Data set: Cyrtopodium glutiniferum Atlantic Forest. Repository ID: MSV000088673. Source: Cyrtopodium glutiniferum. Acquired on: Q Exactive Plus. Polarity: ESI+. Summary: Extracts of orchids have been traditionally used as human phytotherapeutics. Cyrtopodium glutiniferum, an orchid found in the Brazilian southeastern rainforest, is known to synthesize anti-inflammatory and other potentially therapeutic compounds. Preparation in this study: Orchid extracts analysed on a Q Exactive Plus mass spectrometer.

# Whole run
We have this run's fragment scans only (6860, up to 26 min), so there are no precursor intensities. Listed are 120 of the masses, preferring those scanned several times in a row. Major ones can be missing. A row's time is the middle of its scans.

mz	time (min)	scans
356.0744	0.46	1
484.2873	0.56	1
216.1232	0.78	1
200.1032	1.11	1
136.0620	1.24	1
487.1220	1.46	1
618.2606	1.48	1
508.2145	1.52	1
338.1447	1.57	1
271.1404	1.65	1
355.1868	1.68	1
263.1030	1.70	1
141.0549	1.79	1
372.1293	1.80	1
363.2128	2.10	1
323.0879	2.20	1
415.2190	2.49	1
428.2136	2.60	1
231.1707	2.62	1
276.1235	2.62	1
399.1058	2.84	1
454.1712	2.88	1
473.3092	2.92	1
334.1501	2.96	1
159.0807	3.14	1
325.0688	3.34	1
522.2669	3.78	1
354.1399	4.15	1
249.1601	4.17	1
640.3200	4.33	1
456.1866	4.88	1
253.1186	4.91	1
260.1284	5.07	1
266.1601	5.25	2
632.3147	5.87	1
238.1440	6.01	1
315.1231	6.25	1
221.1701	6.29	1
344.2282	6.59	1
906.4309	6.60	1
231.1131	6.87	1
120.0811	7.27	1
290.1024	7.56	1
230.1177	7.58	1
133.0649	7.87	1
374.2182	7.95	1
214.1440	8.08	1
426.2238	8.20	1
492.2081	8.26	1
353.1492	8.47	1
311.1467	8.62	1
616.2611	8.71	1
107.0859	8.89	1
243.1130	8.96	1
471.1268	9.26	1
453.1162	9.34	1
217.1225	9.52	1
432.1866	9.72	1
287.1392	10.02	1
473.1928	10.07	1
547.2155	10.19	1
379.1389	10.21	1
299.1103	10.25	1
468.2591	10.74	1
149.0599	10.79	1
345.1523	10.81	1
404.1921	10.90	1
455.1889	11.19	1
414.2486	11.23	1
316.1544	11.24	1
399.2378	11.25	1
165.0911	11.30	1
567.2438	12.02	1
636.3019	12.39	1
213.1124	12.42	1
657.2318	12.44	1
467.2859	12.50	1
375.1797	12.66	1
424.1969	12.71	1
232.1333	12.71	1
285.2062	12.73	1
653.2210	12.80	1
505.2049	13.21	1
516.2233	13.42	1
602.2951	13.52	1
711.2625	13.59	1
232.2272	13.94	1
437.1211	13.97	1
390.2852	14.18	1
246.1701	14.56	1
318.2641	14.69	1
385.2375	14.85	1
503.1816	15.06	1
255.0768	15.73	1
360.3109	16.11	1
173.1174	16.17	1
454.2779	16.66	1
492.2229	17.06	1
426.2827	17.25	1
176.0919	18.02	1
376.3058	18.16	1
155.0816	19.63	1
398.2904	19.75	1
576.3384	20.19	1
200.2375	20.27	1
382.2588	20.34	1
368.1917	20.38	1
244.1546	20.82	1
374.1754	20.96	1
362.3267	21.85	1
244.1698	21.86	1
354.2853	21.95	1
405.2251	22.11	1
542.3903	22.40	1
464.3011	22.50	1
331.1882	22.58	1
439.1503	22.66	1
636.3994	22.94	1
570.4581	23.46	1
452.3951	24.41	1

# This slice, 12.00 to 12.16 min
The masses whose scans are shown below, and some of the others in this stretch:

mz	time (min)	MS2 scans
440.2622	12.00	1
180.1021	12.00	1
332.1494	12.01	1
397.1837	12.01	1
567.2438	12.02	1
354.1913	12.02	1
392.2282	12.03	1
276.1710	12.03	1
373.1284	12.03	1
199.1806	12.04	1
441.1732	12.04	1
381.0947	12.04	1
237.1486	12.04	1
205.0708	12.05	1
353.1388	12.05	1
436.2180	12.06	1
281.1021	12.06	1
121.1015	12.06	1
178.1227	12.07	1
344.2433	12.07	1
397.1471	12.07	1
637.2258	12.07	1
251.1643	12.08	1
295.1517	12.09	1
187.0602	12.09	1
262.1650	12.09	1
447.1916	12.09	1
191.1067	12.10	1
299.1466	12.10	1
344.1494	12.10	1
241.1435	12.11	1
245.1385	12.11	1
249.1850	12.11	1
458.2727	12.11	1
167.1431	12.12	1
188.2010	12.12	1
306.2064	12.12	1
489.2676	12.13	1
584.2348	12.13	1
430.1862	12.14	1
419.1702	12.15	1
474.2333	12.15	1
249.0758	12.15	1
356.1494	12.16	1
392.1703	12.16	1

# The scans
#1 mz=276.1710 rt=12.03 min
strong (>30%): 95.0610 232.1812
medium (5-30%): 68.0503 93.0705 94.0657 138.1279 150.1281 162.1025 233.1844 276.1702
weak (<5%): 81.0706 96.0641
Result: Composition C15H22N3O2+; not identified further.
Ranked candidates for C15H21N3O2 [M+H]+: 0.12 CCCCCc1cccn1C(Cc1cnc[nH]1)C(=O)O (in silico); 0.88 other
Peak assignments: 68.0503 C4H6N+; 81.0706 C6H9+; 93.0705 C7H9+; 94.0657 C6H8N+; 95.0610 C5H7N2+; 138.1279 C9H16N+; 150.1281 C10H16N+; 162.1025 C9H12N3+; 232.1812 C14H22N3+; 276.1702 C15H22N3O2+ (precursor)

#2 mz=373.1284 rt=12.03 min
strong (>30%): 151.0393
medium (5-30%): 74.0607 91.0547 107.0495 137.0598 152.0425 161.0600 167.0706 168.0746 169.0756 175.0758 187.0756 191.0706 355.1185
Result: Ion C20H21O7+, likely [M+H]+ of C20H20O7; structure open.
Ranked candidates for C20H20O7 [M+H]+: 0.19 COc1cc(C2OC(=O)C3C(c4ccc(O)c(OC)c4)OCC23)ccc1O; 0.06 COc1cc(C2OC(c3ccc(O)c(OC)c3)C3C(=O)OCC23)ccc1O; 0.75 other
Peak assignments: 91.0547 C7H7+; 107.0495 C7H7O+; 137.0598 C8H9O2+; 151.0393 C8H7O3+; 161.0600 C10H9O2+; 167.0706 C9H11O3+; 175.0758 C11H11O2+; 187.0756 C12H11O2+; 191.0706 C11H11O3+; 355.1185 C20H19O6+

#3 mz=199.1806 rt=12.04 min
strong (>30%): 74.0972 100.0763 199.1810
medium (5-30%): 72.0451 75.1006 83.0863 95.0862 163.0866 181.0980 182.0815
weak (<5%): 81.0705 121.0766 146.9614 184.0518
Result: Ion C11H23N2O+, likely [M+H]+ of C11H22N2O; structure open.
Ranked candidates for C11H22N2O [M+H]+: 0.16 3-cyclohexyl-1,1-diethylurea, CCN(CC)C(=O)NC1CCCCC1; 0.05 3-(cyclopentylmethyl)-1,1-diethylurea, CCN(CC)C(=O)NCC1CCCC1; 0.79 other
Peak assignments: 72.0451 C3H6NO+; 74.0972 C4H12N+; 81.0705 C6H9+; 83.0863 C6H11+; 95.0862 C7H11+; 100.0763 C5H10NO+; 199.1810 C11H23N2O+ (precursor)

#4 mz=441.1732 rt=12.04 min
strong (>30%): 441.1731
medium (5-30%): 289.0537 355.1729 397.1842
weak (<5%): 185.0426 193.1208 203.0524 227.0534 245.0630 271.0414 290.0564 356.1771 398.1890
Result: Ion C19H30NaO10+, likely [M+Na]+ of C19H30O10; structure open.
Peak assignments: 185.0426 C6H10NaO5+; 193.1208 C10H18NaO2+; 227.0534 C8H12NaO6+; 289.0537 C9H14NaO9+; 397.1842 C18H30NaO8+; 441.1731 C19H30NaO10+ (precursor)

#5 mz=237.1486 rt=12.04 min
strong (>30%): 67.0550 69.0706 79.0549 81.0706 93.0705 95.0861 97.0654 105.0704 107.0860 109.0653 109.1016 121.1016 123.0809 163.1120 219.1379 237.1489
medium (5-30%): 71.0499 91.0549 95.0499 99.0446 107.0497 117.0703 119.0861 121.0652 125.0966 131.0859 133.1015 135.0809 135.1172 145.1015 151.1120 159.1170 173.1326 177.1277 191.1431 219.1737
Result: Composition C14H21O3+; not identified further.
Peak assignments: 67.0550 C5H7+; 69.0706 C5H9+; 71.0499 C4H7O+; 79.0549 C6H7+; 81.0706 C6H9+; 91.0549 C7H7+; 93.0705 C7H9+; 95.0499 C6H7O+; 95.0861 C7H11+; 97.0654 C6H9O+; 99.0446 C5H7O2+; 105.0704 C8H9+; 107.0497 C7H7O+; 107.0860 C8H11+; 109.0653 C7H9O+; 109.1016 C8H13+; 117.0703 C9H9+; 119.0861 C9H11+; 121.0652 C8H9O+; 121.1016 C9H13+; 123.0809 C8H11O+; 125.0966 C8H13O+; 131.0859 C10H11+; 133.1015 C10H13+; 135.0809 C9H11O+; 135.1172 C10H15+; 145.1015 C11H13+; 151.1120 C10H15O+; 159.1170 C12H15+; 163.1120 C11H15O+; 173.1326 C13H17+; 177.1277 C12H17O+; 191.1431 C13H19O+; 219.1379 C14H19O2+; 237.1489 C14H21O3+ (precursor)

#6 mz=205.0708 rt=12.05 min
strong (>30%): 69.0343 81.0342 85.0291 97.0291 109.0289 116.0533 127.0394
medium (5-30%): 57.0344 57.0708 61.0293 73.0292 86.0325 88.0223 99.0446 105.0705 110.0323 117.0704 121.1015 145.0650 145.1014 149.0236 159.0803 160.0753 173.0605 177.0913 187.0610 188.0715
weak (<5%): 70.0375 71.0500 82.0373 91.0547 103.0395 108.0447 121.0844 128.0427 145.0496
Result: Composition C8H13O6+; not identified further.
Peak assignments: 57.0344 C3H5O+; 57.0708 C4H9+; 61.0293 C2H5O2+; 69.0343 C4H5O+; 71.0500 C4H7O+; 73.0292 C3H5O2+; 81.0342 C5H5O+; 85.0291 C4H5O2+; 91.0547 C7H7+; 97.0291 C5H5O2+; 99.0446 C5H7O2+; 103.0395 C4H7O3+; 109.0289 C6H5O2+; 127.0394 C6H7O3+; 145.0496 C6H9O4+; 187.0610 C8H11O5+

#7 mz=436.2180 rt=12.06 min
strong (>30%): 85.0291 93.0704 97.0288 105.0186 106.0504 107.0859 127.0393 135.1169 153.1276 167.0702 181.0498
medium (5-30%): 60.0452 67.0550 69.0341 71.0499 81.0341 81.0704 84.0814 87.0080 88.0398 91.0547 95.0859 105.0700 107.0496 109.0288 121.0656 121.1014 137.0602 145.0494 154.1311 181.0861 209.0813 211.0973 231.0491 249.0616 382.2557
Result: Elutes with scan 4, and together they fit one molecule, C19H30O10, as [M+Na]+ there and [M+NH4]+ here. So this ion is probably C19H34NO10+.
Peak assignments: 67.0550 C5H7+; 69.0341 C4H5O+; 71.0499 C4H7O+; 81.0341 C5H5O+; 81.0704 C6H9+; 85.0291 C4H5O2+; 87.0080 C3H3O3+; 91.0547 C7H7+; 93.0704 C7H9+; 95.0859 C7H11+; 97.0288 C5H5O2+; 105.0186 C3H5O4+; 105.0700 C8H9+; 107.0496 C7H7O+; 107.0859 C8H11+; 109.0288 C6H5O2+; 121.0656 C8H9O+; 121.1014 C9H13+; 127.0393 C6H7O3+; 135.1169 C10H15+; 137.0602 C8H9O2+; 145.0494 C6H9O4+; 153.1276 C10H17O+; 167.0702 C9H11O3+; 181.0498 C9H9O4+; 181.0861 C10H13O3+; 209.0813 C11H13O4+; 211.0973 C11H15O4+; 249.0616 C9H13O8+

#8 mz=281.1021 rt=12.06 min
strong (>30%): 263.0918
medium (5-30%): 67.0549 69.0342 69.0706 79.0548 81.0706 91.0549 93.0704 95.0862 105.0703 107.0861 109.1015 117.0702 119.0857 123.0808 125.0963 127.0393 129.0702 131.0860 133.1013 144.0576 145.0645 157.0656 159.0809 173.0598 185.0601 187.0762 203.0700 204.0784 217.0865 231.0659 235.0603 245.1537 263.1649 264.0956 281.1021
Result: Ion C14H17O6+, likely [M+H]+ of C14H16O6; structure open.
Ranked candidates for C14H16O6 [M+H]+: 0.07 Zhepeiresinol, COc1cc(C2OCC3C(=O)OCC32)cc(OC)c1O; 0.04 CC12OC3(C)C4C(=O)OC1C1(C)OC4(C)C3C(=O)OC21; 0.89 other
Peak assignments: 67.0549 C5H7+; 69.0342 C4H5O+; 69.0706 C5H9+; 79.0548 C6H7+; 81.0706 C6H9+; 91.0549 C7H7+; 93.0704 C7H9+; 95.0862 C7H11+; 105.0703 C8H9+; 107.0861 C8H11+; 109.1015 C8H13+; 117.0702 C9H9+; 119.0857 C9H11+; 123.0808 C8H11O+; 125.0963 C8H13O+; 127.0393 C6H7O3+; 129.0702 C10H9+; 131.0860 C10H11+; 133.1013 C10H13+; 145.0645 C10H9O+; 157.0656 C11H9O+; 159.0809 C11H11O+; 173.0598 C11H9O2+; 185.0601 C12H9O2+; 187.0762 C12H11O2+; 204.0784 C12H12O3+•; 217.0865 C13H13O3+; 231.0659 C13H11O4+; 235.0603 C12H11O5+; 263.0918 C14H15O5+; 281.1021 C14H17O6+ (precursor)

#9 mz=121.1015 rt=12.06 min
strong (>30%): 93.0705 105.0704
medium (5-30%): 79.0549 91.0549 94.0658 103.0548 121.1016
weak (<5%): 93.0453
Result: Composition C9H13+; not identified further.
Peak assignments: 79.0549 C6H7+; 91.0549 C7H7+; 93.0705 C7H9+; 105.0704 C8H9+; 121.1016 C9H13+ (precursor)

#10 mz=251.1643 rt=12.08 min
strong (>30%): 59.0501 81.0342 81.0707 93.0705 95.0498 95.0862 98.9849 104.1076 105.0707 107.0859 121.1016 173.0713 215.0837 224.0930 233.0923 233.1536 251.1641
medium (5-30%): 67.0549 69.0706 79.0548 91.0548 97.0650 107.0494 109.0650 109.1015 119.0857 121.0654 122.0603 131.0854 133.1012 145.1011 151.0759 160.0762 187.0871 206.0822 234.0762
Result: Composition C15H23O3+; not identified further.
Peak assignments: 59.0501 C3H7O+; 67.0549 C5H7+; 69.0706 C5H9+; 79.0548 C6H7+; 81.0342 C5H5O+; 81.0707 C6H9+; 91.0548 C7H7+; 93.0705 C7H9+; 95.0498 C6H7O+; 95.0862 C7H11+; 97.0650 C6H9O+; 105.0707 C8H9+; 107.0494 C7H7O+; 107.0859 C8H11+; 109.0650 C7H9O+; 109.1015 C8H13+; 119.0857 C9H11+; 121.0654 C8H9O+; 121.1016 C9H13+; 131.0854 C10H11+; 133.1012 C10H13+; 145.1011 C11H13+; 151.0759 C9H11O2+; 251.1641 C15H23O3+ (precursor)

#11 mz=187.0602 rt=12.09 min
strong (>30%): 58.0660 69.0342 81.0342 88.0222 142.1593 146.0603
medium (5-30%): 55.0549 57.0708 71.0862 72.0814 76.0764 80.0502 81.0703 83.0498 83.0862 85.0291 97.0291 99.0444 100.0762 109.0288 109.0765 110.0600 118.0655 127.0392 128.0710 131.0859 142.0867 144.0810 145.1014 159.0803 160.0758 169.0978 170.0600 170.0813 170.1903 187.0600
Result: Composition C8H11O5+; not identified further.

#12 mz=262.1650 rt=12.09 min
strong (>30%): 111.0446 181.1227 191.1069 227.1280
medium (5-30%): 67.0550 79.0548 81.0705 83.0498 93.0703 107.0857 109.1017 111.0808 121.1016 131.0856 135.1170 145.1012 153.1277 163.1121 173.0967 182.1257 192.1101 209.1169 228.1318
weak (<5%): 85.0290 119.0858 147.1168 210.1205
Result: Ion C12H24NO5+, likely [M+NH4]+ of C12H20O5; structure open.
Peak assignments: 67.0550 C5H7+; 79.0548 C6H7+; 81.0705 C6H9+; 83.0498 C5H7O+; 85.0290 C4H5O2+; 93.0703 C7H9+; 107.0857 C8H11+; 109.1017 C8H13+; 111.0446 C6H7O2+; 111.0808 C7H11O+; 119.0858 C9H11+; 121.1016 C9H13+; 131.0856 C10H11+; 135.1170 C10H15+; 145.1012 C11H13+; 147.1168 C11H15+; 153.1277 C10H17O+; 163.1121 C11H15O+; 173.0967 C12H13O+; 181.1227 C11H17O2+; 191.1069 C12H15O2+; 227.1280 C12H19O4+

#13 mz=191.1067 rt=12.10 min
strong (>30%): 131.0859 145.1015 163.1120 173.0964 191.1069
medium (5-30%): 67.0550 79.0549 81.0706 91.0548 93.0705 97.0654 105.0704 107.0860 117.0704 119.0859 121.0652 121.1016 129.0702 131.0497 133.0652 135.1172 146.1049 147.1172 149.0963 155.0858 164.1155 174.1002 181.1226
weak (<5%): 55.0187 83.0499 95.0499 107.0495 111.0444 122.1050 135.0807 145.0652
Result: Composition C12H15O2+; not identified further. May be an in-source fragment.
Peak assignments: 55.0187 C3H3O+; 67.0550 C5H7+; 79.0549 C6H7+; 81.0706 C6H9+; 83.0499 C5H7O+; 91.0548 C7H7+; 93.0705 C7H9+; 95.0499 C6H7O+; 97.0654 C6H9O+; 105.0704 C8H9+; 107.0495 C7H7O+; 107.0860 C8H11+; 111.0444 C6H7O2+; 117.0704 C9H9+; 119.0859 C9H11+; 121.0652 C8H9O+; 121.1016 C9H13+; 129.0702 C10H9+; 131.0497 C9H7O+; 131.0859 C10H11+; 133.0652 C9H9O+; 135.0807 C9H11O+; 135.1172 C10H15+; 145.0652 C10H9O+; 145.1015 C11H13+; 147.1172 C11H15+; 149.0963 C10H13O+; 155.0858 C12H11+; 163.1120 C11H15O+; 173.0964 C12H13O+; 191.1069 C12H15O2+ (precursor)

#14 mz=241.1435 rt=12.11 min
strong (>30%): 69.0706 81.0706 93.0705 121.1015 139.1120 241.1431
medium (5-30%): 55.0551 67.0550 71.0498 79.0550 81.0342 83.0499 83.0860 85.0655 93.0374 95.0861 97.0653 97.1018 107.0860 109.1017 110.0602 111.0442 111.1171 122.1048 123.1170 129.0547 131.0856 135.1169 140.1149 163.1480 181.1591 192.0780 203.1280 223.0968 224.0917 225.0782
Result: Composition C13H21O4+; not identified further.
Peak assignments: 55.0551 C4H7+; 67.0550 C5H7+; 69.0706 C5H9+; 71.0498 C4H7O+; 79.0550 C6H7+; 81.0342 C5H5O+; 81.0706 C6H9+; 83.0499 C5H7O+; 83.0860 C6H11+; 85.0655 C5H9O+; 93.0705 C7H9+; 95.0861 C7H11+; 97.0653 C6H9O+; 97.1018 C7H13+; 107.0860 C8H11+; 109.1017 C8H13+; 111.0442 C6H7O2+; 111.1171 C8H15+; 121.1015 C9H13+; 123.1170 C9H15+; 129.0547 C6H9O3+; 131.0856 C10H11+; 135.1169 C10H15+; 139.1120 C9H15O+; 163.1480 C12H19+; 203.1280 C10H19O4+; 241.1431 C13H21O4+ (precursor)

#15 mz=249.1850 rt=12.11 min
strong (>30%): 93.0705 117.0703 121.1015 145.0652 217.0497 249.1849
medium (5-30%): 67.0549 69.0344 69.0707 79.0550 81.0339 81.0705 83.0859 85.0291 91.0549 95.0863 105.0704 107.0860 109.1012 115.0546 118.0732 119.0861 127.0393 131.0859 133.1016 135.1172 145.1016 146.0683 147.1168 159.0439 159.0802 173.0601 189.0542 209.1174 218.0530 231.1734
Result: Composition C16H25O2+; not identified further.
Peak assignments: 67.0549 C5H7+; 69.0344 C4H5O+; 69.0707 C5H9+; 79.0550 C6H7+; 81.0339 C5H5O+; 81.0705 C6H9+; 83.0859 C6H11+; 85.0291 C4H5O2+; 91.0549 C7H7+; 93.0705 C7H9+; 95.0863 C7H11+; 105.0704 C8H9+; 107.0860 C8H11+; 109.1012 C8H13+; 115.0546 C9H7+; 117.0703 C9H9+; 119.0861 C9H11+; 121.1015 C9H13+; 131.0859 C10H11+; 133.1016 C10H13+; 135.1172 C10H15+; 145.1016 C11H13+; 147.1168 C11H15+; 249.1849 C16H25O2+ (precursor)

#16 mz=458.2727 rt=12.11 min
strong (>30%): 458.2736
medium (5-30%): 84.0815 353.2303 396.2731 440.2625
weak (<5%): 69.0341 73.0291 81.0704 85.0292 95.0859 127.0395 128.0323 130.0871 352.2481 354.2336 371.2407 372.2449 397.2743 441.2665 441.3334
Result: Ion C21H41NNaO8+, likely [M+Na]+ of C21H41NO8; structure open.
Peak assignments: 69.0341 C4H5O+; 73.0291 C3H5O2+; 81.0704 C6H9+; 84.0815 C5H10N+; 85.0292 C4H5O2+; 95.0859 C7H11+; 127.0395 C6H7O3+; 128.0323 C3H7NNaO3+; 130.0871 C6H12NO2+; 352.2481 C18H35NNaO4+; 353.2303 C18H34NaO5+; 396.2731 C20H39NNaO5+; 440.2625 C21H39NNaO7+; 458.2736 C21H41NNaO8+ (precursor)

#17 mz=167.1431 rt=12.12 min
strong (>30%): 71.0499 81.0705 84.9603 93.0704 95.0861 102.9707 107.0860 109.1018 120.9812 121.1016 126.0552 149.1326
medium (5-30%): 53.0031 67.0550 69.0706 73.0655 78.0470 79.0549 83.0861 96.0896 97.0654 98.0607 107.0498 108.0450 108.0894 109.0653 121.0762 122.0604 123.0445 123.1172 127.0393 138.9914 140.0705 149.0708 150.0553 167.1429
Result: Ion C11H19O+, likely [M+H]+ of C11H18O; structure open.
Ranked candidates for C11H18O [M+H]+: 0.15 2-(4-methylcyclohex-3-en-1-yl)but-3-en-2-ol, C=CC(C)(O)C1CC=C(C)CC1; 0.07 3-[(1S)-4-methylcyclohex-3-en-1-yl]but-2-en-1-ol, CC1=CCC(C(C)=CCO)CC1; 0.06 Nopol, CC1(C)C2CC=C(CCO)C1C2; 0.72 other
Peak assignments: 53.0031 C3HO+; 67.0550 C5H7+; 69.0706 C5H9+; 71.0499 C4H7O+; 73.0655 C4H9O+; 78.0470 C6H6+•; 79.0549 C6H7+; 81.0705 C6H9+; 83.0861 C6H11+; 93.0704 C7H9+; 95.0861 C7H11+; 97.0654 C6H9O+; 107.0860 C8H11+; 109.0653 C7H9O+; 109.1018 C8H13+; 121.1016 C9H13+; 123.1172 C9H15+; 149.1326 C11H17+; 167.1429 C11H19O+ (precursor)

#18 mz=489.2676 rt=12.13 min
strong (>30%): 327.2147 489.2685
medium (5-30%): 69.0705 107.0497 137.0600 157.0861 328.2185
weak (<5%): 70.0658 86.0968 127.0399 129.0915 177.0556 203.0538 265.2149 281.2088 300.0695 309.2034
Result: Ion C22H42NaO10+, likely [M+Na]+ of C22H42O10; structure open.
Peak assignments: 69.0705 C5H9+; 107.0497 C7H7O+; 127.0399 C6H7O3+; 129.0915 C7H13O2+; 137.0600 C8H9O2+; 157.0861 C8H13O3+; 177.0556 C10H9O3+; 203.0538 C6H12NaO6+; 265.2149 C15H30NaO2+; 327.2147 C16H32NaO5+; 489.2685 C22H42NaO10+ (precursor)

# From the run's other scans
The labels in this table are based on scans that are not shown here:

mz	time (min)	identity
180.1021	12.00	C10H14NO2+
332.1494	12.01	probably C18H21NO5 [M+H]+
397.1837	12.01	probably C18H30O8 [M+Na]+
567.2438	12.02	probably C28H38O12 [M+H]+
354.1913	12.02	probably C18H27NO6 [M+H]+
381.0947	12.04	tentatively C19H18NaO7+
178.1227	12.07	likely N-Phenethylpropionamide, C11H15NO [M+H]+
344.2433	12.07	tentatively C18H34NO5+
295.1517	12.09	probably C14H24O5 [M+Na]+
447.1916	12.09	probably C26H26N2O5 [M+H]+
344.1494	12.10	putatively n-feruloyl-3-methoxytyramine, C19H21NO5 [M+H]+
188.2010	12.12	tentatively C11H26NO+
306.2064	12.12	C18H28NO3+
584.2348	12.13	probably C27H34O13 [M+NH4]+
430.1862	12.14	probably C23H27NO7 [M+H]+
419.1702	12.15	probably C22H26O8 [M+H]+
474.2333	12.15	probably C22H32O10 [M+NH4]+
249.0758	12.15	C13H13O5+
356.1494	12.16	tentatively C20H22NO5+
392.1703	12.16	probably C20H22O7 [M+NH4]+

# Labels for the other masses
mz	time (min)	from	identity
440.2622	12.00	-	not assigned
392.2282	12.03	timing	probably [M+NH4]+ of the molecule that gives 397.1837 (C18H30O8)
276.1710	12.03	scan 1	C15H22N3O2+
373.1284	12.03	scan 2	probably C20H20O7 [M+H]+
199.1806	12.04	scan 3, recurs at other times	probably C11H22N2O [M+H]+ (perhaps background, or a peak's tail)
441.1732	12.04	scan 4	probably C19H30O10 [M+Na]+
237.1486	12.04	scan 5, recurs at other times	C14H21O3+ (perhaps background, or a peak's tail)
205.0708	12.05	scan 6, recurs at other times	C8H13O6+ (perhaps background, or a peak's tail)
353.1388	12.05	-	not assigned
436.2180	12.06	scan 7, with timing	probably [M+NH4]+ of the molecule that gives 441.1732 (C19H30O10)
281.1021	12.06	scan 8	probably C14H16O6 [M+H]+
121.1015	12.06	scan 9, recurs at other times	C9H13+ (perhaps background, or a peak's tail)
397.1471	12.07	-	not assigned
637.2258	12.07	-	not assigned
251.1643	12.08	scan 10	C15H23O3+
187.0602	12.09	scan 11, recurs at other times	probably C8H11O5+ (perhaps background, or a peak's tail)
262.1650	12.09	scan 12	probably C12H20O5 [M+NH4]+
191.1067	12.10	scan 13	C12H15O2+
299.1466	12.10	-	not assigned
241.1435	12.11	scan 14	C13H21O4+
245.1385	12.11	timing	probably [M+H]+ of the molecule that gives 262.1650 (C12H20O5)
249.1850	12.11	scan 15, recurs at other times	C16H25O2+ (perhaps background, or a peak's tail)
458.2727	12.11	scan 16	probably C21H41NO8 [M+Na]+
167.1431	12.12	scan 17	probably C11H18O [M+H]+
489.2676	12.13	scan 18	probably C22H42O10 [M+Na]+

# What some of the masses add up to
- At 12.01 min, 2 masses probably come from one molecule, C18H30O8: 397.1837 [M+Na]+ and 392.2282 [M+NH4]+.
- At 12.04 min, 2 masses probably come from one molecule, C19H30O10: 441.1732 [M+Na]+ and 436.2180 [M+NH4]+.
- At 12.09 min, 2 masses probably come from one molecule, C12H20O5: 262.1650 [M+NH4]+ and 245.1385 [M+H]+.